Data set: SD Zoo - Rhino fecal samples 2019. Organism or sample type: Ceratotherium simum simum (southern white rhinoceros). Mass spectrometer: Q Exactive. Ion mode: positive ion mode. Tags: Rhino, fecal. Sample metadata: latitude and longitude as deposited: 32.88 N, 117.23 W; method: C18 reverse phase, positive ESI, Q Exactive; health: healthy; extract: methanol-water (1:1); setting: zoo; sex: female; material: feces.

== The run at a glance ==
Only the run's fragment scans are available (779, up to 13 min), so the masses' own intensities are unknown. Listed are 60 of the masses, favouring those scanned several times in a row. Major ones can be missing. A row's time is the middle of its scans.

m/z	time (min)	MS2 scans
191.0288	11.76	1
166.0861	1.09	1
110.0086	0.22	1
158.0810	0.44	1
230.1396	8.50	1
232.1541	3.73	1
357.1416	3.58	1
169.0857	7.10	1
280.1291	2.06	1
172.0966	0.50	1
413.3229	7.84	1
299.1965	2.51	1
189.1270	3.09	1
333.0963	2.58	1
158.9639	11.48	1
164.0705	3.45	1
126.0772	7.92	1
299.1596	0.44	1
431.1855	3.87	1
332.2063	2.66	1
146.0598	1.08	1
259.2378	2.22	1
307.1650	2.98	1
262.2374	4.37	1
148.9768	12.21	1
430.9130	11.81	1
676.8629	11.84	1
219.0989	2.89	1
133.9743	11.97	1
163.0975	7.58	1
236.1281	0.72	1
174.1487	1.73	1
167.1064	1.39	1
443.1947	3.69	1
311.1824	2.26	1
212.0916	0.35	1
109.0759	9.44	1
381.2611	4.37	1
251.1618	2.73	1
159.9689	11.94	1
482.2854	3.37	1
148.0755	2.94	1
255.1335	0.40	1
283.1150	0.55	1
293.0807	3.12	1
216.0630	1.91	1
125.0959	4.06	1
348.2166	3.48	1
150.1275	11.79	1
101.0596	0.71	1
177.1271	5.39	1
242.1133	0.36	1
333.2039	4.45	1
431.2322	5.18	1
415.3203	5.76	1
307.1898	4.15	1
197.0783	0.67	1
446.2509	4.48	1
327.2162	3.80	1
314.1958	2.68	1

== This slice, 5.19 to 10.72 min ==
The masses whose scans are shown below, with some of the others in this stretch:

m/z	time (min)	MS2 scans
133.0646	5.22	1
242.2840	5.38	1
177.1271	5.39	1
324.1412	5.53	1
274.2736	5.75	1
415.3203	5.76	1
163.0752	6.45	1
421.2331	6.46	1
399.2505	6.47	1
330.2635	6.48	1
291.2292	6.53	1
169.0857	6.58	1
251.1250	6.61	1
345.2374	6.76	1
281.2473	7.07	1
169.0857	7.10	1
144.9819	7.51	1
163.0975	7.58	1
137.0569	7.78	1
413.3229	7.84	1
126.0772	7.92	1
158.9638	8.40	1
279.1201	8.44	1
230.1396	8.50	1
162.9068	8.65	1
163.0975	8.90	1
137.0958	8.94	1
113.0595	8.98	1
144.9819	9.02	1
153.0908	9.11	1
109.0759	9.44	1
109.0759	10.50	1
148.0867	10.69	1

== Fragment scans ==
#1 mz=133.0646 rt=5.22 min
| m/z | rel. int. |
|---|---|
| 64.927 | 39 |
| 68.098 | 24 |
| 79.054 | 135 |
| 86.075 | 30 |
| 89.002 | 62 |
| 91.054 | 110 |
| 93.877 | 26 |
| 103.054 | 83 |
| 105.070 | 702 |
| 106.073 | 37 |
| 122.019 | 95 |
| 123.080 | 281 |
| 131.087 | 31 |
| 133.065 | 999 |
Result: Ion formula C9H9O+; adduct and structure open. Class: Benzene and substituted derivatives.
Peaks:
  133.065: precursor
  105.070: C8H9+ (loss of CO)
  103.054: C8H7+ (loss of CH2O)
  91.054: C7H7+ (loss of C2H2O)
  79.054: C6H7+ (loss of C3H2O)

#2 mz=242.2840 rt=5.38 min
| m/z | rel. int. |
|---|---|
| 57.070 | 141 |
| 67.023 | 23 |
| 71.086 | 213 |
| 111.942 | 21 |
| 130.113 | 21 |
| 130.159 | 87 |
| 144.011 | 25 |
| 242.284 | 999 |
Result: Ion formula C16H36N+; adduct and structure open. Class: Organonitrogen compounds.
Peaks:
  242.284: precursor
  130.159: C8H20N+ (loss of C8H16)
  71.086: C5H11+ (loss of C11H25N)
  57.070: C4H9+ (loss of C12H27N)

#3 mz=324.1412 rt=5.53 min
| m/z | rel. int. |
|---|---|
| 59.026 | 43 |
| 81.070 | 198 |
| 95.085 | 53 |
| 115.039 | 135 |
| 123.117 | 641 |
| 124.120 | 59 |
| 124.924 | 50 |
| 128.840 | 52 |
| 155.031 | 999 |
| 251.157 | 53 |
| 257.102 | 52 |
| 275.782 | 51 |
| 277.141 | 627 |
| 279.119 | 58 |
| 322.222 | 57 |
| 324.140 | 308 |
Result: Ion C14H23NNaO6+, likely [M+Na]+ of C14H23NO6; structure open. Class: Fatty Acyls.
Peaks:
  324.140: precursor
  257.102: C12H17O6+ (loss of C2H6NNa)
  155.031: C5H8NaO4+ (loss of C9H15NO2)
  123.117: C9H15+
  115.039: C5H7O3+
  95.085: C7H11+
  81.070: C6H9+

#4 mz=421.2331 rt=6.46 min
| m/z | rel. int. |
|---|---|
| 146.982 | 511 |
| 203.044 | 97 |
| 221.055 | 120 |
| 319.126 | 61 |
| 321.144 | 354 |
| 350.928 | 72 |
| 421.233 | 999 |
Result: Ion C18H39NaO7P+, likely [M+Na]+ of C18H39O7P; structure open. Class: Organic phosphoric acids and derivatives.
Structure candidates for C18H39O7P [M+Na]+, most likely first:
  Tri(butoxyethyl)phosphate, CCCCOCCOP(=O)(OCCOCCCC)OCCOCCCC, p=0.17
  other, p=0.83
Peaks:
  421.233: precursor
  321.144: C12H27NaO6P+ (loss of C6H12O)
  221.055: C6H15NaO5P+
  203.044: C6H13NaO4P+
  146.982: C2H5NaO4P+

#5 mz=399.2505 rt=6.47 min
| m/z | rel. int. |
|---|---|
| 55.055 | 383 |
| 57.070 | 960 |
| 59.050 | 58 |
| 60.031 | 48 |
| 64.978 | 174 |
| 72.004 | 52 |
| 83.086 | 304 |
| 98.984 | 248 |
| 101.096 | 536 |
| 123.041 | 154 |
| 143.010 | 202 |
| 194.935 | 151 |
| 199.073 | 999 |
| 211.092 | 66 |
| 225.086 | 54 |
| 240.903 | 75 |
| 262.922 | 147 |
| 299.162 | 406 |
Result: Comes out with scan 4, and the two masses fit one molecule, C18H39O7P, as [M+Na]+ there and [M+H]+ here. Tri(butoxyethyl)phosphate, CCCCOCCOP(=O)(OCCOCCCC)OCCOCCCC; C18H39O7P, [M+H]+. No standard was run. Class: Organic phosphoric acids and derivatives.
Structure candidates for C18H39O7P [M+H]+, most likely first:
  Tri(butoxyethyl)phosphate, CCCCOCCOP(=O)(OCCOCCCC)OCCOCCCC, p=0.95
  other, p=0.05
Peaks:
  299.162: C12H28O6P+ (piece *OP(=O)(OCCOCCCC)OCCOCCCC)
  199.073: C6H16O5P+
  143.010: C2H8O5P+
  101.096: C6H13O+ (piece *CCOCCCC)
  98.984: H4O4P+
  83.086: C6H11+
  59.050: C3H7O+
  57.070: C4H9+ (piece *CCCC)
  55.055: C4H7+

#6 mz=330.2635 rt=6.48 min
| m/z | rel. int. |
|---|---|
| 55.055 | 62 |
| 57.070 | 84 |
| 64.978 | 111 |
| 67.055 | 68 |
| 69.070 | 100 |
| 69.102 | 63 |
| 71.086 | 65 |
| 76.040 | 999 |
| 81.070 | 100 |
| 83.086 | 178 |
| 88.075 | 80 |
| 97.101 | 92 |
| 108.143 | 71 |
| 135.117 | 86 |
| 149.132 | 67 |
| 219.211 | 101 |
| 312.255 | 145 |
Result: C18H35NO4, [M+H]+: 3-hydroxyhexadecanoyl glycine or an isomer (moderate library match). CCCCCCCCCCCCCC(O)CC(=O)NCC(=O)O Branching and double-bond position are not determined by this spectrum. Class: Organic acids and derivatives / Carboxylic acids and derivatives.
Peaks:
  219.211: C16H27+
  149.132: C11H17+
  135.117: C10H15+
  97.101: C7H13+
  83.086: C6H11+
  81.070: C6H9+
  76.040: C2H6NO2+
  71.086: C5H11+
  69.070: C5H9+
  67.055: C5H7+
  57.070: C4H9+
  55.055: C4H7+

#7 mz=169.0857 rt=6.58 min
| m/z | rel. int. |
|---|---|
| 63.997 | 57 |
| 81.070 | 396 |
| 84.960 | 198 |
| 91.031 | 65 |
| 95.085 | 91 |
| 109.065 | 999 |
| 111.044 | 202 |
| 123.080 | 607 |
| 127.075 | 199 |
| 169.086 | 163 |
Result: Ion C9H13O3+, likely [M+H]+ of C9H12O3; structure open.
Structure candidates for C9H12O3 [M+H]+, most likely first:
  3-methyl-2-(3-oxobutyl)-2H-furan-5-one, CC(=O)CCC1OC(=O)C=C1C, p=0.18
  3,5-dimethyl-5-(2-oxopropyl)furan-2-one, CC(=O)CC1(C)C=C(C)C(=O)O1, p=0.14
  CC(=O)CCC1=C(C)COC1=O (in silico), p=0.07
  CC(=O)CC1OC(=O)C(C)=C1C (in silico), p=0.03
  other, p=0.58
Peaks:
  169.086: precursor
  127.075: C7H11O2+ (loss of C2H2O)
  123.080: C8H11O+ (loss of CH2O2)
  111.044: C6H7O2+ (loss of C3H6O)
  109.065: C7H9O+ (loss of C2H4O2)
  95.085: C7H11+ (loss of C2H2O3)
  81.070: C6H9+ (loss of C3H4O3)

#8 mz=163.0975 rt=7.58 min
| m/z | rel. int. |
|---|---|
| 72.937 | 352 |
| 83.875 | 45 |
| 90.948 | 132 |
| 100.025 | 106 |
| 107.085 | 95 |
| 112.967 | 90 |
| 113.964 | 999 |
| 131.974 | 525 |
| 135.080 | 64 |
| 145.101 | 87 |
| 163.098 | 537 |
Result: Small ions: 135.080 C9H11O+, 107.085 C8H11+.

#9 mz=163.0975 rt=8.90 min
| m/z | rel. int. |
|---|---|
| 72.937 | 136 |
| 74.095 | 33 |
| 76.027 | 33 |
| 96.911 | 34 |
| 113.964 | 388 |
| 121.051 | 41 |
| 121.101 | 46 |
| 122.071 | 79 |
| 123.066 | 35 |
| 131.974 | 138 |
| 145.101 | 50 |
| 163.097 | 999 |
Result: Ion formula probably C8H11N4+. This spectrum alone may not be enough to confirm it.

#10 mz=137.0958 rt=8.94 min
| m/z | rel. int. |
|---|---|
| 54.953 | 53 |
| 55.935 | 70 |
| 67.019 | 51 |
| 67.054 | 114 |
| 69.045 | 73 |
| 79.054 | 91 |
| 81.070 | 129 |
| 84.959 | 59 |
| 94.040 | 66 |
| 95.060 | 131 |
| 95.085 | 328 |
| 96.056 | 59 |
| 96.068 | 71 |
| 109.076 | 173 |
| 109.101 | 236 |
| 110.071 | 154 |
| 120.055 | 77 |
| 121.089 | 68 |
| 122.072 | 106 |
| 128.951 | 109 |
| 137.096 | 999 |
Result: Ion formula C9H13O+; adduct and structure open.

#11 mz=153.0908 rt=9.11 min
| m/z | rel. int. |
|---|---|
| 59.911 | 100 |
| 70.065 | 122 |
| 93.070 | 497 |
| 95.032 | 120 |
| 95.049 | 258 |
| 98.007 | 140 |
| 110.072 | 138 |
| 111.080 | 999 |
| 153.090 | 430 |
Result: Neutral losses: C2H2O to 111.080, C2H4O2 to 93.070. Small ions: 111.080 C7H11O+, 110.072 C5H8N3+, 95.049 C6H7O+, 93.070 C7H9+.

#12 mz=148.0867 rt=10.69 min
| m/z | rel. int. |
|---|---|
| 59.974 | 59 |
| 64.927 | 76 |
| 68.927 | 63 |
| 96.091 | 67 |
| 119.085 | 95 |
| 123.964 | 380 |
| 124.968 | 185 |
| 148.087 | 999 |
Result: Ion formula probably C8H10N3+. This spectrum alone may not be enough to confirm it.

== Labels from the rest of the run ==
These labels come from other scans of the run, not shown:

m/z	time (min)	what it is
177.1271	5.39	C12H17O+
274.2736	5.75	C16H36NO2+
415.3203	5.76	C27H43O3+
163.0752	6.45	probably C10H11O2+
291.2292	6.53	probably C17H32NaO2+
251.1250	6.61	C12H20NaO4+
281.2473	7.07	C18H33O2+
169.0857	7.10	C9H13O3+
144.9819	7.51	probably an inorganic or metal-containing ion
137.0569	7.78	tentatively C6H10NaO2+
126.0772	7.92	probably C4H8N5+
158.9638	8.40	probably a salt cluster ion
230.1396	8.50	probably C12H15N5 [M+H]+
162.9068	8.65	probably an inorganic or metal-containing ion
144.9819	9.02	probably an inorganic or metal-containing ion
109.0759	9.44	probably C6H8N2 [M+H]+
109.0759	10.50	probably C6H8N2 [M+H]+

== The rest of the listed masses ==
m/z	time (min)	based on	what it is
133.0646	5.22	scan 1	C9H9O+
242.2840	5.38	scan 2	C16H36N+
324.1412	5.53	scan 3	probably C14H23NO6 [M+Na]+
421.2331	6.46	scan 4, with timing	probably [M+Na]+ of the molecule that gives 399.2505 (Tri(butoxyethyl)phosphate), usually a lab contaminant
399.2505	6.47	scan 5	Tri(butoxyethyl)phosphate, C18H39O7P [M+H]+, usually a lab contaminant
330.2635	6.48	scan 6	tentatively 3-hydroxyhexadecanoyl glycine or an isomer, C18H35NO4 [M+H]+
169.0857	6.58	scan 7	probably C9H12O3 [M+H]+
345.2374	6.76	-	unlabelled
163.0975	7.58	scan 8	unlabelled
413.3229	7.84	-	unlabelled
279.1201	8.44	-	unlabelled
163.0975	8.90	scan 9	tentatively C8H11N4+
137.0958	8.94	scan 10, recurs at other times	probably C9H13O+ (perhaps background, or a peak's tail)
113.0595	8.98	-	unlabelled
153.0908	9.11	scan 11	unlabelled
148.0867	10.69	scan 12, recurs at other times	tentatively C8H10N3+ (perhaps background, or a peak's tail)

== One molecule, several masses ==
- At 6.47 min, 2 masses probably come from one molecule, Tri(butoxyethyl)phosphate (C18H39O7P), usually a lab contaminant: 399.2505 [M+H]+ and 421.2331 [M+Na]+.